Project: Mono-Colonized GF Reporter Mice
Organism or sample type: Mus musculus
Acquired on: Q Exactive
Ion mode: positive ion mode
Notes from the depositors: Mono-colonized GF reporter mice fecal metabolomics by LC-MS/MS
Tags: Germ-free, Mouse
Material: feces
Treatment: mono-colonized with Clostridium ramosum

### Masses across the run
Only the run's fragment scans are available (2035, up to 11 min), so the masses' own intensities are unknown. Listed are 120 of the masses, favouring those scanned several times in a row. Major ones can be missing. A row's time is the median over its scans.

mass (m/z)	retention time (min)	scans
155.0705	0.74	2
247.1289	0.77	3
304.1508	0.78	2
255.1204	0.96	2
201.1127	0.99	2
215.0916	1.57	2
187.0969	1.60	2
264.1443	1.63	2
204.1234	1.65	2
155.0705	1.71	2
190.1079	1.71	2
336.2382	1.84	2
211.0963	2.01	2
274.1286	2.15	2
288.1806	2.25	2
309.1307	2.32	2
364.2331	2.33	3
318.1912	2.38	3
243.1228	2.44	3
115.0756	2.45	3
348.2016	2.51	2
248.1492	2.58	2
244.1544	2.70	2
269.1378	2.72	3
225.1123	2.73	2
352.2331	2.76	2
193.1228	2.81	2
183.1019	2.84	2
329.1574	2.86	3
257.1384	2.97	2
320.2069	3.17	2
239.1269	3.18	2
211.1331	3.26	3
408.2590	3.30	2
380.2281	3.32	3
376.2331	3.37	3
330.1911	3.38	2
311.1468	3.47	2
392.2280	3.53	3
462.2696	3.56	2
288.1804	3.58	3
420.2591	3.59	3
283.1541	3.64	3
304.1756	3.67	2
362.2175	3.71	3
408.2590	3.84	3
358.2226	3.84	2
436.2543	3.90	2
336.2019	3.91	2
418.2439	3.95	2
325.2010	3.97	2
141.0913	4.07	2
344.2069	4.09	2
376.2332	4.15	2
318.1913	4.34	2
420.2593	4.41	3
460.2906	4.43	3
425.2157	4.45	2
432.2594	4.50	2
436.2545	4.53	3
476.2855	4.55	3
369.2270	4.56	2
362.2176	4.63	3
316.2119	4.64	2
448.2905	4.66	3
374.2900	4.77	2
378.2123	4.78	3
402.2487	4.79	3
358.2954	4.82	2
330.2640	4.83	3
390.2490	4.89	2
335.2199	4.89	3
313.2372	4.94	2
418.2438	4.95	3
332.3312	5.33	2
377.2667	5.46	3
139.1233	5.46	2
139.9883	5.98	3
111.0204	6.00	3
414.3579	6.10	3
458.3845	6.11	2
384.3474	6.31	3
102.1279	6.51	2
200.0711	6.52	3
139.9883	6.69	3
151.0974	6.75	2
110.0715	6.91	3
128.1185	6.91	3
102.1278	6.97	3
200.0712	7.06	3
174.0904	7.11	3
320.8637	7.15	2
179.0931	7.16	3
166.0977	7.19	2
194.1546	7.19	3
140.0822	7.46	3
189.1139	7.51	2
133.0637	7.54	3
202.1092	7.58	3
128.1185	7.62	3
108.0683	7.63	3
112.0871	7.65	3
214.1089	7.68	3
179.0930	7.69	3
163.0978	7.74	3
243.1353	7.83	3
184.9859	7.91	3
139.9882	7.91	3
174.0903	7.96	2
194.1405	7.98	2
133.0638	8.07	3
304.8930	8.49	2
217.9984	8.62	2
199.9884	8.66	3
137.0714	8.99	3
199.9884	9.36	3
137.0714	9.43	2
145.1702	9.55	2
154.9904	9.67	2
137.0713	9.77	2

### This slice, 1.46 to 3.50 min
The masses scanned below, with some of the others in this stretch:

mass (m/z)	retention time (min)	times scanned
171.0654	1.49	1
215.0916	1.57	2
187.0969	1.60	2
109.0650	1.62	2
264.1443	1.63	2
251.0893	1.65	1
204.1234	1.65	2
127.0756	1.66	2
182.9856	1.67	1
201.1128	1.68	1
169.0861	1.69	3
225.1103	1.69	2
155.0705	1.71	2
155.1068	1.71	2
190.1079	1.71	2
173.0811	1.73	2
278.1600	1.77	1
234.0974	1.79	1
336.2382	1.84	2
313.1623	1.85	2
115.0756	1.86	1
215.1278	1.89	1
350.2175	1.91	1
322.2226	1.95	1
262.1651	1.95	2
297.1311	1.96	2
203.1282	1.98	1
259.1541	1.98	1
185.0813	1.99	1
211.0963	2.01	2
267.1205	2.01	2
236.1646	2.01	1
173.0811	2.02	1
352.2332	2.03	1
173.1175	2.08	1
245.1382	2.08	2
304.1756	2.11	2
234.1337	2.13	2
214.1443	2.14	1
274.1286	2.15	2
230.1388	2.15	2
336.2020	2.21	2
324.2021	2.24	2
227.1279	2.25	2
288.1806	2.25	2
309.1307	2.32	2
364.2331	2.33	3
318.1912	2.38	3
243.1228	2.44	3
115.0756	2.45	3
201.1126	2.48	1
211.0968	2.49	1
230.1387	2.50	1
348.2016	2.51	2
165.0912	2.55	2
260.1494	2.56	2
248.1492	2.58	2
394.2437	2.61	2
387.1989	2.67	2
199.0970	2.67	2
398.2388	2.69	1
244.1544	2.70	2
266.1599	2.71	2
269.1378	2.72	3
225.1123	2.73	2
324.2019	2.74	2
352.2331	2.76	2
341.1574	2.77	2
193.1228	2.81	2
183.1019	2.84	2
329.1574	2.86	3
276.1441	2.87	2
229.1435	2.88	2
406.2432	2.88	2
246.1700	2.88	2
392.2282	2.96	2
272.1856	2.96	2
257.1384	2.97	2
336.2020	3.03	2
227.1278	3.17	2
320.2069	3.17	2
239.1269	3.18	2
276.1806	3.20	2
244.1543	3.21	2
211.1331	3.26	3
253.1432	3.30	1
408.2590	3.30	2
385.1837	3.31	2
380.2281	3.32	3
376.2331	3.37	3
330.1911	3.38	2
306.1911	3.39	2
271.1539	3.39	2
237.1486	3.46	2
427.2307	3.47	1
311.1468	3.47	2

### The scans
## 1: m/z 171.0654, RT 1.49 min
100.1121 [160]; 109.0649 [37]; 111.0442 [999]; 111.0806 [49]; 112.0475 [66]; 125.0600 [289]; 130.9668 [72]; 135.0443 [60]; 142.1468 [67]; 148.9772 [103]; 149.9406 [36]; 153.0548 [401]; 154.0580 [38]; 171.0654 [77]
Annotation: Ion C8H11O4+, likely [M+H]+ of C8H10O4; structure open.
Fragment ions:
- 171.0654 precursor
- 153.0548 C8H9O3+ (loss of H2O)
- 135.0443 C8H7O2+ (loss of 2 H2O)
- 125.0600 C7H9O2+ (loss of CH2O2)
- 111.0442 C6H7O2+ (loss of C2H4O2)

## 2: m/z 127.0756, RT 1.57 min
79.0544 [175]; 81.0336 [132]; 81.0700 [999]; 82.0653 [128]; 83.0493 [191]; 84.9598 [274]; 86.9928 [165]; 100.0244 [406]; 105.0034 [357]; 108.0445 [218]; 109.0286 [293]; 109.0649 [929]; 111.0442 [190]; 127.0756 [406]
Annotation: The ion is C7H11O2+. May be an in-source fragment.
Fragment ions:
- 127.0756 precursor
- 111.0442 C6H7O2+ (loss of CH4)
- 109.0649 C7H9O+ (loss of H2O)
- 83.0493 C5H7O+ (loss of C2H4O)
- 81.0700 C6H9+ (loss of CH2O2)
- 81.0336 C5H5O+ (loss of C2H6O)
- 79.0544 C6H7+ (loss of CH4O2)

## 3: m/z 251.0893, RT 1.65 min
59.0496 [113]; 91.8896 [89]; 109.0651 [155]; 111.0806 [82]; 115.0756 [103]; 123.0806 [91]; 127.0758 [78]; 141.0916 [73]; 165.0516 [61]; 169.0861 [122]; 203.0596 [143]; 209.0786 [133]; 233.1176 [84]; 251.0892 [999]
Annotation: Ion C11H16NaO5+, likely [M+Na]+ of C11H16O5; structure open. This scan alone may not settle the call.
Fragment ions:
- 251.0892 precursor
- 209.0786 C9H14NaO4+ (loss of C2H2O)
- 169.0861 C9H13O3+ (loss of C2H3NaO2)
- 165.0516 C7H10NaO3+ (loss of C4H6O2)
- 141.0916 C8H13O2+
- 127.0758 C7H11O2+
- 115.0756 C6H11O2+
- 111.0806 C7H11O+
- 109.0651 C7H9O+
- 59.0496 C3H7O+

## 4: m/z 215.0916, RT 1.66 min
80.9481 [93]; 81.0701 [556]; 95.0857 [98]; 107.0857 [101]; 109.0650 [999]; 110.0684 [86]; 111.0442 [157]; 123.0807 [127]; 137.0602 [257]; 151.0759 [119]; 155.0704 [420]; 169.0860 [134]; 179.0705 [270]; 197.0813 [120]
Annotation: The ion is C10H15O5+.
Fragment ions:
- 197.0813 C10H13O4+ (loss of H2O)
- 179.0705 C10H11O3+ (loss of 2 H2O)
- 169.0860 C9H13O3+ (loss of CH2O2)
- 155.0704 C8H11O3+ (loss of C2H4O2)
- 151.0759 C9H11O2+ (loss of CH2O2 + H2O)
- 137.0602 C8H9O2+ (loss of C2H6O3)
- 111.0442 C6H7O2+
- 109.0650 C7H9O+
- 107.0857 C8H11+
- 95.0857 C7H11+
- 81.0701 C6H9+

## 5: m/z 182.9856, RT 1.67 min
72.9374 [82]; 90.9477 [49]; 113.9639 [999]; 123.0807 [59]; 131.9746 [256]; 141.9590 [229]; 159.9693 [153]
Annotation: Reads as inorganic or metal-containing ion.

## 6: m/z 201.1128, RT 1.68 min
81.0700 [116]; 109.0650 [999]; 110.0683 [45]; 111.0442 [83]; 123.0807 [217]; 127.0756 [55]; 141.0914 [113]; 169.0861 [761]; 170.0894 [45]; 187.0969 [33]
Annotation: Ion C10H17O4+, likely [M+H]+ of C10H16O4; structure open.
Fragment ions:
- 169.0861 C9H13O3+ (loss of CH4O)
- 141.0914 C8H13O2+ (loss of C2H4O2)
- 127.0756 C7H11O2+ (loss of C3H6O2)
- 111.0442 C6H7O2+ (loss of C4H10O2)
- 109.0650 C7H9O+ (loss of C3H8O3)
- 81.0700 C6H9+

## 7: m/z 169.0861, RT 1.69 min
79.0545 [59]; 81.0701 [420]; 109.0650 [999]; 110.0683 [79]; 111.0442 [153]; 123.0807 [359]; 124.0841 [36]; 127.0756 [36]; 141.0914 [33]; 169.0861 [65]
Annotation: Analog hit: 4-hydroxy-3-methylbenzoic acid | Cc1cc(C(=O)O)ccc1O | [M+H]+ | delta +16.0313 | +CH4. Ion C9H13O3+, neutral C9H12O3. The link is tentative.
Fragment ions:
- 169.0861 precursor
- 141.0914 C8H13O2+ (loss of CO)
- 127.0756 C7H11O2+ (loss of C2H2O)
- 111.0442 C6H7O2+ (loss of C3H6O)
- 109.0650 C7H9O+ (loss of C2H4O2)
- 81.0701 C6H9+ (loss of C3H4O3)
- 79.0545 C6H7+ (loss of C3H6O3)

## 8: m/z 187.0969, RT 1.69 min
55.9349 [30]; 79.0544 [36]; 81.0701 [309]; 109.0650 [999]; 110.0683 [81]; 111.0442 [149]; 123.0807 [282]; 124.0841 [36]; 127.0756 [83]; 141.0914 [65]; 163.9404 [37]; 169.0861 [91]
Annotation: Ion C9H15O4+, likely [M+H]+ of C9H14O4; structure open.
Fragment ions:
- 169.0861 C9H13O3+ (loss of H2O)
- 141.0914 C8H13O2+ (loss of CH2O2)
- 127.0756 C7H11O2+ (loss of C2H4O2)
- 111.0442 C6H7O2+ (loss of C3H8O2)
- 109.0650 C7H9O+ (loss of C2H6O3)
- 81.0701 C6H9+

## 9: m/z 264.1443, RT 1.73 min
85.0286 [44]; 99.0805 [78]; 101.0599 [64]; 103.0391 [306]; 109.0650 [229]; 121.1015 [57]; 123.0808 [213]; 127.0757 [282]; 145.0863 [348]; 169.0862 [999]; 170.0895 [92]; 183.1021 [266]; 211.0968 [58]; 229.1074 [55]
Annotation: The ion is C11H22NO6+.
Fragment ions:
- 229.1074 C11H17O5+ (loss of H2O + NH3)
- 211.0968 C11H15O4+ (loss of 2 H2O + NH3)
- 183.1021 C10H15O3+
- 169.0862 C9H13O3+
- 145.0863 C7H13O3+
- 127.0757 C7H11O2+
- 109.0650 C7H9O+
- 103.0391 C4H7O3+
- 101.0599 C5H9O2+
- 99.0805 C6H11O+
- 85.0286 C4H5O2+

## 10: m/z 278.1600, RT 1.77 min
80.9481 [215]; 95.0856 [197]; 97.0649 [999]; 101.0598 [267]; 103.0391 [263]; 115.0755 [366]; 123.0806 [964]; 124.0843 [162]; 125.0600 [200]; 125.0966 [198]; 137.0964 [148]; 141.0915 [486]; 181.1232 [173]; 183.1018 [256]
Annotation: Ion C12H24NO6+, likely [M+NH4]+ of C12H20O6; structure open.
Fragment ions:
- 183.1018 C10H15O3+
- 181.1232 C11H17O2+
- 141.0915 C8H13O2+
- 125.0966 C8H13O+
- 125.0600 C7H9O2+
- 115.0755 C6H11O2+
- 103.0391 C4H7O3+
- 101.0598 C5H9O2+
- 97.0649 C6H9O+
- 95.0856 C7H11+

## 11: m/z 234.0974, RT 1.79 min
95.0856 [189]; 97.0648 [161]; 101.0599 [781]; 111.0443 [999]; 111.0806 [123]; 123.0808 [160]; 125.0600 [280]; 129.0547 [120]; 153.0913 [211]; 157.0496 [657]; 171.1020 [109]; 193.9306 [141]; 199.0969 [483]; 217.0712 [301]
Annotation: Ion C9H16NO6+, likely [M+NH4]+ of C9H12O6; structure open.
Fragment ions:
- 217.0712 C9H13O6+ (loss of NH3)
- 157.0496 C7H9O4+ (loss of C2H7NO2)
- 129.0547 C6H9O3+
- 125.0600 C7H9O2+
- 111.0806 C7H11O+
- 111.0443 C6H7O2+
- 101.0599 C5H9O2+
- 97.0648 C6H9O+
- 95.0856 C7H11+

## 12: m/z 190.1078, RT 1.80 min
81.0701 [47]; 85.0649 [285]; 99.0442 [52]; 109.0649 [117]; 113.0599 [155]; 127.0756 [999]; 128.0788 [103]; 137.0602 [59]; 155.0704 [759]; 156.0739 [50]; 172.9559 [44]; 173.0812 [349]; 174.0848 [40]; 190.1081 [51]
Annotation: Ion C8H16NO4+, likely [M+NH4]+ of C8H12O4; structure open.
Possible structures for C8H12O4 [M+NH4]+ (probability):
- 0.11 CC1(CCC(=O)O)CCC(=O)O1 (in silico)
- 0.08 2-(7-oxooxepan-2-yl)acetic acid, O=C(O)CC1CCCCC(=O)O1
- 0.04 CC1(C)OC(=O)CC1CC(=O)O
- 0.04 2-(3,3-dimethyl-5-oxooxolan-2-yl)acetic acid, CC1(C)CC(=O)OC1CC(=O)O
- 0.73 other
Fragment ions:
- 190.1081 precursor
- 173.0812 C8H13O4+ (loss of NH3)
- 155.0704 C8H11O3+ (loss of H2O + NH3)
- 137.0602 C8H9O2+ (loss of 2 H2O + NH3)
- 127.0756 C7H11O2+ (loss of CH5NO2)
- 113.0599 C6H9O2+ (loss of C2H7NO2)
- 109.0649 C7H9O+
- 99.0442 C5H7O2+ (loss of C3H9NO2)
- 85.0649 C5H9O+
- 81.0701 C6H9+

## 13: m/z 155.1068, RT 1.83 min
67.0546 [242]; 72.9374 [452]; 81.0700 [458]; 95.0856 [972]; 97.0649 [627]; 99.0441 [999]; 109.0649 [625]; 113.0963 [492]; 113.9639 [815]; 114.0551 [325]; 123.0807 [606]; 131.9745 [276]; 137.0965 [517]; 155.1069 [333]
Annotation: The ion is C9H15O2+.
Fragment ions:
- 155.1069 precursor
- 113.0963 C7H13O+ (loss of C2H2O)
- 109.0649 C7H9O+ (loss of C2H6O)
- 99.0441 C5H7O2+ (loss of C4H8)
- 97.0649 C6H9O+ (loss of C3H6O)
- 95.0856 C7H11+ (loss of C2H4O2)
- 81.0700 C6H9+ (loss of C3H6O2)
- 67.0546 C5H7+ (loss of C4H8O2)

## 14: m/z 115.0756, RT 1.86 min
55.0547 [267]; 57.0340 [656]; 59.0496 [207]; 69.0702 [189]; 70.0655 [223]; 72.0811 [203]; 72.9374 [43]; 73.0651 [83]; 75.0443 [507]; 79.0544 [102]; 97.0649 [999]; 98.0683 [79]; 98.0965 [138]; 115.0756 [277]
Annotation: Level 4: C6H11O2+.
Fragment ions:
- 115.0756 precursor
- 97.0649 C6H9O+ (loss of H2O)
- 79.0544 C6H7+ (loss of 2 H2O)
- 75.0443 C3H7O2+ (loss of C3H4)
- 73.0651 C4H9O+ (loss of C2H2O)
- 69.0702 C5H9+ (loss of CH2O2)
- 59.0496 C3H7O+ (loss of C3H4O)
- 57.0340 C3H5O+ (loss of C3H6O)
- 55.0547 C4H7+ (loss of C2H4O2)

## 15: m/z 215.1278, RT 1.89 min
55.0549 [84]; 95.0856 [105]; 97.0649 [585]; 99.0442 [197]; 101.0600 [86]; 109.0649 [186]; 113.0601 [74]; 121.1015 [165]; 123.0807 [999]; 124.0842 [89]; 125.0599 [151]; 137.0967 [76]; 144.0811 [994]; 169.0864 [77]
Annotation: Ion C11H19O4+, likely [M+H]+ of C11H18O4; structure open.
Fragment ions:
- 169.0864 C9H13O3+ (loss of C2H6O)
- 125.0599 C7H9O2+ (loss of C4H10O2)
- 113.0601 C6H9O2+
- 109.0649 C7H9O+
- 101.0600 C5H9O2+
- 99.0442 C5H7O2+
- 97.0649 C6H9O+
- 95.0856 C7H11+
- 55.0549 C4H7+

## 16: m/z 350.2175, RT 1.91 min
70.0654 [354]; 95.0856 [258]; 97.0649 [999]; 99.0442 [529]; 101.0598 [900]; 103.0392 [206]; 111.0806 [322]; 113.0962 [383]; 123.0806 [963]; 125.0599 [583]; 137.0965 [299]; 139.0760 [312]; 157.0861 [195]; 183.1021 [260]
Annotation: The ion is C16H32NO7+.
Fragment ions:
- 183.1021 C10H15O3+
- 157.0861 C8H13O3+
- 139.0760 C8H11O2+
- 125.0599 C7H9O2+
- 113.0962 C7H13O+
- 111.0806 C7H11O+
- 103.0392 C4H7O3+
- 101.0598 C5H9O2+
- 99.0442 C5H7O2+
- 97.0649 C6H9O+
- 95.0856 C7H11+

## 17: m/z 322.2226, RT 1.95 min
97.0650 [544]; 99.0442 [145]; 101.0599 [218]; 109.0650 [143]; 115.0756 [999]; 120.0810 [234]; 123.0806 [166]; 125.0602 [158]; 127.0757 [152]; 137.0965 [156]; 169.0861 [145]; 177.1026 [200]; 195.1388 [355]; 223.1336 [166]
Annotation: The ion is C15H32NO6+.
Fragment ions:
- 223.1336 C13H19O3+
- 195.1388 C12H19O2+
- 169.0861 C9H13O3+
- 127.0757 C7H11O2+
- 125.0602 C7H9O2+
- 115.0756 C6H11O2+
- 109.0650 C7H9O+
- 101.0599 C5H9O2+
- 99.0442 C5H7O2+
- 97.0650 C6H9O+

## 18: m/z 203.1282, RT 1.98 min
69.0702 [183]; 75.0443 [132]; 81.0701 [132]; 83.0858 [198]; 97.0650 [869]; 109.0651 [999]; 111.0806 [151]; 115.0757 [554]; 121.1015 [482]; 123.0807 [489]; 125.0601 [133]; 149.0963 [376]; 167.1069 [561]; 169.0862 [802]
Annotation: Ion C10H19O4+, likely [M+H]+ of C10H18O4; structure open.
Fragment ions:
- 169.0862 C9H13O3+
- 167.1069 C10H15O2+ (loss of 2 H2O)
- 149.0963 C10H13O+ (loss of 3 H2O)
- 125.0601 C7H9O2+
- 115.0757 C6H11O2+ (loss of C4H8O2)
- 111.0806 C7H11O+ (loss of C3H8O3)
- 109.0651 C7H9O+
- 97.0650 C6H9O+
- 83.0858 C6H11+
- 81.0701 C6H9+
- 75.0443 C3H7O2+
- 69.0702 C5H9+

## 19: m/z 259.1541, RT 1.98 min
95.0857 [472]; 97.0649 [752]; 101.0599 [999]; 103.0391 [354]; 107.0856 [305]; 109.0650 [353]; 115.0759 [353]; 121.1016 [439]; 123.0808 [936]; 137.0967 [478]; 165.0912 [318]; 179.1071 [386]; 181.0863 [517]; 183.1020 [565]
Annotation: Ion C13H23O5+, likely [M+H]+ of C13H22O5; structure open.
Fragment ions:
- 183.1020 C10H15O3+ (loss of C3H8O2)
- 181.0863 C10H13O3+
- 179.1071 C11H15O2+
- 165.0912 C10H13O2+
- 115.0759 C6H11O2+
- 109.0650 C7H9O+
- 107.0856 C8H11+
- 103.0391 C4H7O3+
- 101.0599 C5H9O2+
- 97.0649 C6H9O+
- 95.0857 C7H11+

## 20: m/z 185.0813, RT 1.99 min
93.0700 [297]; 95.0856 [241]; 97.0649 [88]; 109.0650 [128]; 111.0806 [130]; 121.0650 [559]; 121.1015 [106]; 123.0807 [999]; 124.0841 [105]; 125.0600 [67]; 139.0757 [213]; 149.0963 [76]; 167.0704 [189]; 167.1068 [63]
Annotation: The ion is C9H13O4+.
Fragment ions:
- 167.0704 C9H11O3+ (loss of H2O)
- 139.0757 C8H11O2+ (loss of CH2O2)
- 125.0600 C7H9O2+ (loss of C2H4O2)
- 121.0650 C8H9O+ (loss of CH2O2 + H2O)
- 111.0806 C7H11O+ (loss of C2H2O3)
- 109.0650 C7H9O+ (loss of C2H4O3)
- 97.0649 C6H9O+ (loss of C3H4O3)
- 95.0856 C7H11+ (loss of C2H2O4)
- 93.0700 C7H9+ (loss of C2H4O4)

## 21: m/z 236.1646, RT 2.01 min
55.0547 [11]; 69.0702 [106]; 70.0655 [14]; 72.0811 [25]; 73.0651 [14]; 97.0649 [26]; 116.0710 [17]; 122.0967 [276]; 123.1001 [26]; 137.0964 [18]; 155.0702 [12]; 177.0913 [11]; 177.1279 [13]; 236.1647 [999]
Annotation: The ion is C14H22NO2+.
Possible structures for C14H22NO2 [M]+ (probability):
- 0.13 6-(2,4,6-trimethylpyridin-1-ium-1-yl)hexanoic acid, Cc1cc(C)[n+](CCCCCC(=O)O)c(C)c1
- 0.06 CCc1ccc(C)[n+](CCCCCC(=O)O)c1 (in silico)
- 0.81 other
Fragment ions:
- 236.1647 precursor
- 177.1279 C12H17O+ (loss of C2H5NO)
- 177.0913 C11H13O2+ (loss of C3H9N)
- 122.0967 C8H12N+
- 116.0710 C5H10NO2+
- 97.0649 C6H9O+
- 73.0651 C4H9O+
- 72.0811 C4H10N+
- 70.0655 C4H8N+
- 69.0702 C5H9+
- 55.0547 C4H7+

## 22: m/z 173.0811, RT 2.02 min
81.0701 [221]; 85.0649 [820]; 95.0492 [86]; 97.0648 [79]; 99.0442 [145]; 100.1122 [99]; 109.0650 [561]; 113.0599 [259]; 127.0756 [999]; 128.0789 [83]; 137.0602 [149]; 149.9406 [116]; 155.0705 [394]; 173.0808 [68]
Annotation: Ion C8H13O4+, likely [M+H]+ of C8H12O4; structure open.
Fragment ions:
- 173.0808 precursor
- 155.0705 C8H11O3+ (loss of H2O)
- 137.0602 C8H9O2+ (loss of 2 H2O)
- 127.0756 C7H11O2+ (loss of CH2O2)
- 113.0599 C6H9O2+ (loss of C2H4O2)
- 109.0650 C7H9O+ (loss of CH2O2 + H2O)
- 99.0442 C5H7O2+ (loss of C3H6O2)
- 97.0648 C6H9O+ (loss of C2H4O3)
- 95.0492 C6H7O+ (loss of C2H6O3)
- 85.0649 C5H9O+ (loss of C3H4O3)
- 81.0701 C6H9+ (loss of C2H4O4)

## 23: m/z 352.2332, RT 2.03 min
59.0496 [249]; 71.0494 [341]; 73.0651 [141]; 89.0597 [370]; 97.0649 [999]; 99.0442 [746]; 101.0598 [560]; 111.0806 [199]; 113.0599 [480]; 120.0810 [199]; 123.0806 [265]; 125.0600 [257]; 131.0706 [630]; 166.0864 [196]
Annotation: Ion C16H34NO7+, likely [M+NH4]+ of C16H30O7; structure open.
Fragment ions:
- 166.0864 C9H12NO2+
- 131.0706 C6H11O3+
- 125.0600 C7H9O2+
- 113.0599 C6H9O2+
- 111.0806 C7H11O+
- 101.0598 C5H9O2+
- 99.0442 C5H7O2+
- 97.0649 C6H9O+
- 89.0597 C4H9O2+
- 73.0651 C4H9O+
- 71.0494 C4H7O+
- 59.0496 C3H7O+

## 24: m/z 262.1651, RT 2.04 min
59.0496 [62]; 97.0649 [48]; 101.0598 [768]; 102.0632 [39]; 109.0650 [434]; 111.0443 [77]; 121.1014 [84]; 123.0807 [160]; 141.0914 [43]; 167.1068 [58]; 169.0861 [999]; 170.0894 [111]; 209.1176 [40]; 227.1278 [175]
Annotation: Ion C12H24NO5+, likely [M+NH4]+ of C12H20O5; structure open.
Fragment ions:
- 227.1278 C12H19O4+ (loss of H2O + NH3)
- 209.1176 C12H17O3+ (loss of 2 H2O + NH3)
- 169.0861 C9H13O3+
- 167.1068 C10H15O2+
- 141.0914 C8H13O2+
- 111.0443 C6H7O2+
- 109.0650 C7H9O+
- 101.0598 C5H9O2+
- 97.0649 C6H9O+
- 59.0496 C3H7O+

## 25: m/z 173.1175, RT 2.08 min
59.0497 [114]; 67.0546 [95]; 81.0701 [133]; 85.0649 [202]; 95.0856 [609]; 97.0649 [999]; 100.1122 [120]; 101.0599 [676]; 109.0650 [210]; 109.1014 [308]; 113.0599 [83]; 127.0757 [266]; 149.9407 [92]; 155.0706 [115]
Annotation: The ion is C9H17O3+.
Fragment ions:
- 127.0757 C7H11O2+ (loss of C2H6O)
- 113.0599 C6H9O2+ (loss of C3H8O)
- 109.1014 C8H13+ (loss of CH2O2 + H2O)
- 109.0650 C7H9O+
- 101.0599 C5H9O2+ (loss of C4H8O)
- 97.0649 C6H9O+ (loss of C3H8O2)
- 95.0856 C7H11+ (loss of C2H6O3)
- 85.0649 C5H9O+ (loss of C4H8O2)
- 81.0701 C6H9+ (loss of C3H8O3)
- 67.0546 C5H7+
- 59.0497 C3H7O+

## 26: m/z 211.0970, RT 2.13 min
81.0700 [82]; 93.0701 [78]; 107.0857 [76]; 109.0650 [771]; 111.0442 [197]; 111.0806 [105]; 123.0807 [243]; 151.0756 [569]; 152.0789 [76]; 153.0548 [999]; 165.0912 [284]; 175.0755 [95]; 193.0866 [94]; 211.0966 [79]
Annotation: Ion C11H15O4+, likely [M+H]+ of C11H14O4; structure open.
Fragment ions:
- 211.0966 precursor
- 193.0866 C11H13O3+ (loss of H2O)
- 175.0755 C11H11O2+ (loss of 2 H2O)
- 165.0912 C10H13O2+ (loss of CH2O2)
- 153.0548 C8H9O3+ (loss of C3H6O)
- 151.0756 C9H11O2+ (loss of C2H4O2)
- 111.0806 C7H11O+
- 111.0442 C6H7O2+
- 109.0650 C7H9O+
- 107.0857 C8H11+
- 93.0701 C7H9+
- 81.0700 C6H9+

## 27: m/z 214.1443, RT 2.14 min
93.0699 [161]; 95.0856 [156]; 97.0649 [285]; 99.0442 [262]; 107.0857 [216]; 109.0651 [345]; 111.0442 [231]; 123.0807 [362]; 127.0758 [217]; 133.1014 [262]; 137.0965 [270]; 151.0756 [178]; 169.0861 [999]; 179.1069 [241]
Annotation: Ion C11H20NO3+, likely [M+NH4]+ of C11H16O3; structure open.
Fragment ions:
- 179.1069 C11H15O2+ (loss of H2O + NH3)
- 169.0861 C9H13O3+ (loss of C2H7N)
- 151.0756 C9H11O2+
- 133.1014 C10H13+
- 127.0758 C7H11O2+ (loss of C4H9NO)
- 111.0442 C6H7O2+
- 109.0651 C7H9O+
- 107.0857 C8H11+
- 99.0442 C5H7O2+
- 97.0649 C6H9O+
- 95.0856 C7H11+
- 93.0699 C7H9+

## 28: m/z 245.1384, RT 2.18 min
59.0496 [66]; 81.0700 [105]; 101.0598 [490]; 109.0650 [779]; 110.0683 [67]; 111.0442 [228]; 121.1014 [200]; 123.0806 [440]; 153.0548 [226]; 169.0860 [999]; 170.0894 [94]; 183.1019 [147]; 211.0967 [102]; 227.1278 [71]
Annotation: The ion is C12H21O5+.
Fragment ions:
- 227.1278 C12H19O4+ (loss of H2O)
- 211.0967 C11H15O4+
- 183.1019 C10H15O3+ (loss of C2H6O2)
- 169.0860 C9H13O3+ (loss of C3H8O2)
- 111.0442 C6H7O2+
- 109.0650 C7H9O+
- 101.0598 C5H9O2+
- 81.0700 C6H9+
- 59.0496 C3H7O+

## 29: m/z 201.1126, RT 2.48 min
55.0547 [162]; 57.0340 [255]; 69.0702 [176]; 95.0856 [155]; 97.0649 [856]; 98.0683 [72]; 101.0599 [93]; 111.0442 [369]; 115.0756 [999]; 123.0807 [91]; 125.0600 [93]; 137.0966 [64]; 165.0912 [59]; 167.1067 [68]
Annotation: The ion is C10H17O4+.
Fragment ions:
- 165.0912 C10H13O2+ (loss of 2 H2O)
- 125.0600 C7H9O2+ (loss of C3H8O2)
- 115.0756 C6H11O2+ (loss of C4H6O2)
- 111.0442 C6H7O2+ (loss of C4H10O2)
- 101.0599 C5H9O2+
- 97.0649 C6H9O+
- 95.0856 C7H11+
- 69.0702 C5H9+
- 57.0340 C3H5O+
- 55.0547 C4H7+

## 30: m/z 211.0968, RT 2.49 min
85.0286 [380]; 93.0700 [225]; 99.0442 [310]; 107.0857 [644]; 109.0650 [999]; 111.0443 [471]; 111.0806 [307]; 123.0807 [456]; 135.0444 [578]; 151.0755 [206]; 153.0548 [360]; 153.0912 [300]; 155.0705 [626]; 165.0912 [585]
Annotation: The ion is C11H15O4+.
Fragment ions:
- 165.0912 C10H13O2+ (loss of CH2O2)
- 155.0705 C8H11O3+ (loss of C3H4O)
- 153.0912 C9H13O2+ (loss of C2H2O2)
- 153.0548 C8H9O3+ (loss of C3H6O)
- 151.0755 C9H11O2+ (loss of C2H4O2)
- 135.0444 C8H7O2+ (loss of C3H8O2)
- 111.0806 C7H11O+
- 111.0443 C6H7O2+
- 109.0650 C7H9O+
- 107.0857 C8H11+
- 99.0442 C5H7O2+
- 93.0700 C7H9+
- 85.0286 C4H5O2+

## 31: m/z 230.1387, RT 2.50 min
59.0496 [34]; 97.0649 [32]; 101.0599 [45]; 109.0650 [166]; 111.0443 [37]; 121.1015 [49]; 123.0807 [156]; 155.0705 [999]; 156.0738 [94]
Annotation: The ion is C11H20NO4+.
Fragment ions:
- 155.0705 C8H11O3+ (loss of C3H9NO)
- 109.0650 C7H9O+
- 101.0599 C5H9O2+

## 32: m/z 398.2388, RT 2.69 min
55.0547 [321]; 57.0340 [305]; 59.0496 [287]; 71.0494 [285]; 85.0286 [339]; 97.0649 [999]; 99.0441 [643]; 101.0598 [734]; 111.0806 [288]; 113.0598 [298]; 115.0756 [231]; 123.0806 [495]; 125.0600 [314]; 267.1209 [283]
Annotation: Ion C17H36NO9+, likely [M+NH4]+ of C17H32O9; structure open.
Fragment ions:
- 125.0600 C7H9O2+
- 115.0756 C6H11O2+
- 113.0598 C6H9O2+
- 111.0806 C7H11O+
- 101.0598 C5H9O2+
- 99.0441 C5H7O2+
- 97.0649 C6H9O+
- 85.0286 C4H5O2+
- 71.0494 C4H7O+
- 59.0496 C3H7O+
- 57.0340 C3H5O+
- 55.0547 C4H7+

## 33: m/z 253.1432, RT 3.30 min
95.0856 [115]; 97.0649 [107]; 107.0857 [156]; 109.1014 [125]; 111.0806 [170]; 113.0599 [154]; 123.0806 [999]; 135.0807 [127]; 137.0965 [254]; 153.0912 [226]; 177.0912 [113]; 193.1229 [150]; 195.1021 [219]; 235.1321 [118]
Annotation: The ion is C14H21O4+. This scan alone may not settle the call.
Fragment ions:
- 195.1021 C11H15O3+ (loss of C3H6O)
- 193.1229 C12H17O2+ (loss of C2H4O2)
- 177.0912 C11H13O2+ (loss of C3H8O2)
- 153.0912 C9H13O2+
- 135.0807 C9H11O+
- 113.0599 C6H9O2+
- 111.0806 C7H11O+
- 109.1014 C8H13+
- 107.0857 C8H11+
- 97.0649 C6H9O+
- 95.0856 C7H11+

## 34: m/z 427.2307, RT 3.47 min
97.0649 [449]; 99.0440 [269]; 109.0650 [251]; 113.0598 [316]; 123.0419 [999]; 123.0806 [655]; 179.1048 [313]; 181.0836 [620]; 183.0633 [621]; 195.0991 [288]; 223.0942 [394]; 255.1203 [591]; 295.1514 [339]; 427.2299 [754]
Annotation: Ion C20H36NaO8+, likely [M+Na]+ of C20H36O8; structure open.
Fragment ions:
- 427.2299 precursor
- 295.1514 C14H24NaO5+
- 255.1203 C11H20NaO5+
- 223.0942 C10H16NaO4+
- 195.0991 C9H16NaO3+
- 183.0633 C7H12NaO4+
- 181.0836 C8H14NaO3+
- 179.1048 C9H16NaO2+
- 123.0419 C5H8NaO2+
- 113.0598 C6H9O2+
- 109.0650 C7H9O+
- 99.0440 C5H7O2+
- 97.0649 C6H9O+

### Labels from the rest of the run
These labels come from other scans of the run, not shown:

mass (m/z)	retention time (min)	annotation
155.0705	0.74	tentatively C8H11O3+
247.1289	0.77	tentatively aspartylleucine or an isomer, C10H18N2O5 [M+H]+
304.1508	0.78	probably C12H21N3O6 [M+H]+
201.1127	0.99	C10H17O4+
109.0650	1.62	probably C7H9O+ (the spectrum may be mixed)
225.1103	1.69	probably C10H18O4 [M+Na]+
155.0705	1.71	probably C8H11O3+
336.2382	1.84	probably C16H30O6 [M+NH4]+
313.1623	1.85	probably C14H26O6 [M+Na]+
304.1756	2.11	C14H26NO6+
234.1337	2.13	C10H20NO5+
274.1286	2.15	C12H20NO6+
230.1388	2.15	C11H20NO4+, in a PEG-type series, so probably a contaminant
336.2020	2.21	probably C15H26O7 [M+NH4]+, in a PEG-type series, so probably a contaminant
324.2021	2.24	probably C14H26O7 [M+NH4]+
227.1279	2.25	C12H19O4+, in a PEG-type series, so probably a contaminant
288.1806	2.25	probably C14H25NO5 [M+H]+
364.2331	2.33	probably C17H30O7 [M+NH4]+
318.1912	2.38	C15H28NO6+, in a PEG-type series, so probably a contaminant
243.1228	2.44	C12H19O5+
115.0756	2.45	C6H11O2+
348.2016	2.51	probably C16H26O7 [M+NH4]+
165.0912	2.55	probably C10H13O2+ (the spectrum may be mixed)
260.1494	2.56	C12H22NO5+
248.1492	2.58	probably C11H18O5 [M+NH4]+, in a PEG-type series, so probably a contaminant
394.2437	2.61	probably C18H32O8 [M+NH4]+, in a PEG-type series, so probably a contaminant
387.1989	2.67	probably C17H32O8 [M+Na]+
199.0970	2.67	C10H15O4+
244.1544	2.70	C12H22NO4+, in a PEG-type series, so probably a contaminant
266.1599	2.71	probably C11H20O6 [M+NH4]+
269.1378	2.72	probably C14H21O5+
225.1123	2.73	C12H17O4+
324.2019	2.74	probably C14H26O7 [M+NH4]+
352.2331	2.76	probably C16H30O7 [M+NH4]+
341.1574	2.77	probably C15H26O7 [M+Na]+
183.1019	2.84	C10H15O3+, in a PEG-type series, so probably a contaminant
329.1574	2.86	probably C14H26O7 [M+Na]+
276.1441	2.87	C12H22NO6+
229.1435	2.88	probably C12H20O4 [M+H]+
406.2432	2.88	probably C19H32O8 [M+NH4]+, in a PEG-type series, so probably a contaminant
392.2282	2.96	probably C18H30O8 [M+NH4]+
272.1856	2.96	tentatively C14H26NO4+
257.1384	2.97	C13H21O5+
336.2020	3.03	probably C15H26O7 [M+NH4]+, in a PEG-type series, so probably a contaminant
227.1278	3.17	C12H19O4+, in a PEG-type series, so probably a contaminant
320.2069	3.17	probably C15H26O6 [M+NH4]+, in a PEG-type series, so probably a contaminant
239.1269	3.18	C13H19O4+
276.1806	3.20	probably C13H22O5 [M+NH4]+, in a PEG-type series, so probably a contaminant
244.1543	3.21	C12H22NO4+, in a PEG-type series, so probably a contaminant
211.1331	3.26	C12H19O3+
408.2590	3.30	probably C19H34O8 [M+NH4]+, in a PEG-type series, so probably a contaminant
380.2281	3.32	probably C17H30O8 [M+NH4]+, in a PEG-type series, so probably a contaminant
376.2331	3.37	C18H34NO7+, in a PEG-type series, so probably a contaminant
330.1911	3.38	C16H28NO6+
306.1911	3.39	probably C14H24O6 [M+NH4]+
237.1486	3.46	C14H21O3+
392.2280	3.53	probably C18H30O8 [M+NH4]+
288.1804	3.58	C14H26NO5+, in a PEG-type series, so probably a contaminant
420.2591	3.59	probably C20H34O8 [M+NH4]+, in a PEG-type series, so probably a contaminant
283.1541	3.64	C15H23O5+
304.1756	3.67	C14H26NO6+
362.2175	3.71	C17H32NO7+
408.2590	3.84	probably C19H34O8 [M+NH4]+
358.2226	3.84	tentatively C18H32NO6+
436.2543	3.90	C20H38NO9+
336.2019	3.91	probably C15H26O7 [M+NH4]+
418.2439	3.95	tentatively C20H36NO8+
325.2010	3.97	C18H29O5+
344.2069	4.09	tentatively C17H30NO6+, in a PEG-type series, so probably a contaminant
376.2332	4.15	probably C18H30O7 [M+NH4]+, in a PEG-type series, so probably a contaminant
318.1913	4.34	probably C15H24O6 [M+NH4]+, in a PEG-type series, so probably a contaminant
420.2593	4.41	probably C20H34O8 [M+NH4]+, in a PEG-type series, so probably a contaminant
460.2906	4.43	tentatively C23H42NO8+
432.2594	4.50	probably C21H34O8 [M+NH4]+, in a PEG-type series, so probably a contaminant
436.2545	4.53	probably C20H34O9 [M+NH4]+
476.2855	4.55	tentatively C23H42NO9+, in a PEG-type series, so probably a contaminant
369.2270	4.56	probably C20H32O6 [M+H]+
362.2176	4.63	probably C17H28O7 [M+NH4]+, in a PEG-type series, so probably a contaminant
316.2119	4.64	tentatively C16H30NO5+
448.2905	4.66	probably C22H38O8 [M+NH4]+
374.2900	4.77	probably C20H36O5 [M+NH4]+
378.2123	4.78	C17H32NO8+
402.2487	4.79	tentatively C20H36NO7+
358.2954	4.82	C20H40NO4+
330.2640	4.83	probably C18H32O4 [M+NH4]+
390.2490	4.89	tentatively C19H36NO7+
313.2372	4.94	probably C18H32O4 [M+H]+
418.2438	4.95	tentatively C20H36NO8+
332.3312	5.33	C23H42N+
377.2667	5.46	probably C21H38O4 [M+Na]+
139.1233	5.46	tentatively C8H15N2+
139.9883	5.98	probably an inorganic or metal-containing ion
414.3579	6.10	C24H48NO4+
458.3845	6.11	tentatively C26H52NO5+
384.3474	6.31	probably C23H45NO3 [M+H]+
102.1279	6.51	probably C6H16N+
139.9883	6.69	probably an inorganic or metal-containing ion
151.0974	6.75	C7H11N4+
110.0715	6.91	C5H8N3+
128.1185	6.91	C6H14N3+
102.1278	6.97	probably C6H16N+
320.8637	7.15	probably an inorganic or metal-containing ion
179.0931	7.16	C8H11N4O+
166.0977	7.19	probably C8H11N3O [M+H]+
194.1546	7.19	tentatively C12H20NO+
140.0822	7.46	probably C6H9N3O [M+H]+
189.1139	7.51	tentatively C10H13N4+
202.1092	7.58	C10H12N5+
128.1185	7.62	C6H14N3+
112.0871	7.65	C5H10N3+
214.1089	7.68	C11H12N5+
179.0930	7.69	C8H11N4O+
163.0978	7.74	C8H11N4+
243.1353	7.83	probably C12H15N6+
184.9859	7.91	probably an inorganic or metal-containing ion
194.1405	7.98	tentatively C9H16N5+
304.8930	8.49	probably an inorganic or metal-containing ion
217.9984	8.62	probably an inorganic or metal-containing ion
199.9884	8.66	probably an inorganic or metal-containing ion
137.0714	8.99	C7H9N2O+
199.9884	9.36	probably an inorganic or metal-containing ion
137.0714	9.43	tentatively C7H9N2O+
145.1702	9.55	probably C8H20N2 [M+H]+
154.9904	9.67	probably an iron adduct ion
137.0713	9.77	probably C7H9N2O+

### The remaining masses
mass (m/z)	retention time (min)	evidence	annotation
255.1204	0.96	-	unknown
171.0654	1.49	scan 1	probably C8H10O4 [M+H]+
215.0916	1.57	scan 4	C10H15O5+
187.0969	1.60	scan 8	probably C9H14O4 [M+H]+
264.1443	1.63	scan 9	C11H22NO6+
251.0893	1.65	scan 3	probably C11H16O5 [M+Na]+
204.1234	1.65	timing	probably [M+NH4]+ of the molecule that gives 187.0969 (C9H14O4)
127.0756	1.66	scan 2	C7H11O2+
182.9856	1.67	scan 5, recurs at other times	probably an inorganic or metal-containing ion (perhaps background, or a peak's tail)
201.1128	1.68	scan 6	probably C10H16O4 [M+H]+
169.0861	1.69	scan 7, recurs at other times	probably C9H12O3 [M+H]+ (perhaps background, or a peak's tail)
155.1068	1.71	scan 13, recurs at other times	C9H15O2+ (perhaps background, or a peak's tail)
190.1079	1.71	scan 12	probably C8H12O4 [M+NH4]+
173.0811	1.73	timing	probably [M+H]+ of the molecule that gives 190.1079 (C8H12O4)
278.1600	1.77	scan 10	probably C12H20O6 [M+NH4]+
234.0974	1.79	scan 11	probably C9H12O6 [M+NH4]+
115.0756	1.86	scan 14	C6H11O2+
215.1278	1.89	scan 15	probably C11H18O4 [M+H]+
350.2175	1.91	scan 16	C16H32NO7+
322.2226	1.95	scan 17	C15H32NO6+
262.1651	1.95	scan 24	probably C12H20O5 [M+NH4]+
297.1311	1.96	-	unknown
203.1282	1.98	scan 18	probably C10H18O4 [M+H]+
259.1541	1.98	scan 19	probably C13H22O5 [M+H]+
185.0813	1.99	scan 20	C9H13O4+
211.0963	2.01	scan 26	probably C11H14O4 [M+H]+
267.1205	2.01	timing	probably [M+Na]+ of the molecule that gives 262.1651 (C12H20O5)
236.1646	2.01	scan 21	C14H22NO2+
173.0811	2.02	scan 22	probably C8H12O4 [M+H]+
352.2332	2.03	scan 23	probably C16H30O7 [M+NH4]+
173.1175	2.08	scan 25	C9H17O3+
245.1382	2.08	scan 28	C12H21O5+
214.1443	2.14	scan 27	probably C11H16O3 [M+NH4]+
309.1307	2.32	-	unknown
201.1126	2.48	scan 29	C10H17O4+
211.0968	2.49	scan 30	C11H15O4+
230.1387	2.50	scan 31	C11H20NO4+, in a PEG-type series, so probably a contaminant
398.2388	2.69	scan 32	probably C17H32O9 [M+NH4]+
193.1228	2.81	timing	probably [M+H-2H2O]+ of the molecule that gives 229.1435 (C12H20O4)
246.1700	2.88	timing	probably [M+NH4]+ of the molecule that gives 229.1435 (C12H20O4)
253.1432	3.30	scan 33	probably C14H21O4+
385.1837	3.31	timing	probably [M+Na]+ of the molecule that gives 380.2281 (C17H30O8), in a PEG-type series, so probably a contaminant
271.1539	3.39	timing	probably [M+H-H2O]+ of the molecule that gives 306.1911 (C14H24O6)
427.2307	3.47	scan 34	probably C20H36O8 [M+Na]+
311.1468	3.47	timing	probably [M+Na]+ of the molecule that gives 306.1911 (C14H24O6)
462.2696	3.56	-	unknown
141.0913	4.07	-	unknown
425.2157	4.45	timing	probably [M+Na]+ of the molecule that gives 420.2593 (C20H34O8), in a PEG-type series, so probably a contaminant
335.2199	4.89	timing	probably [M+Na]+ of the molecule that gives 313.2372 (C18H32O4)
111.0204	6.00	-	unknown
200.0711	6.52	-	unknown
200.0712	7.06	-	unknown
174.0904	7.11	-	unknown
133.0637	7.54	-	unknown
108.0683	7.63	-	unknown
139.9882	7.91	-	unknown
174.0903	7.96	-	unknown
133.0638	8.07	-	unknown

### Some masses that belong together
- At 1.60 min, 2 masses probably come from one molecule, C9H14O4: 187.0969 [M+H]+ and 204.1234 [M+NH4]+.
- At 1.71 min, 2 masses probably come from one molecule, C8H12O4: 190.1079 [M+NH4]+ and 173.0811 [M+H]+.
- At 1.95 min, 2 masses probably come from one molecule, C12H20O5: 262.1651 [M+NH4]+ and 267.1205 [M+Na]+.
- At 2.88 min, 3 masses probably come from one molecule, C12H20O4: 229.1435 [M+H]+, 246.1700 [M+NH4]+ and 193.1228 [M+H-2H2O]+.
- At 3.32 min, 2 masses probably come from one molecule, C17H30O8, in a PEG-type series, so probably a contaminant: 380.2281 [M+NH4]+ and 385.1837 [M+Na]+.
- At 3.39 min, 3 masses probably come from one molecule, C14H24O6: 306.1911 [M+NH4]+, 311.1468 [M+Na]+ and 271.1539 [M+H-H2O]+.
- At 4.41 min, 2 masses probably come from one molecule, C20H34O8, in a PEG-type series, so probably a contaminant: 420.2593 [M+NH4]+ and 425.2157 [M+Na]+.
- At 4.94 min, 2 masses probably come from one molecule, C18H32O4: 313.2372 [M+H]+ and 335.2199 [M+Na]+.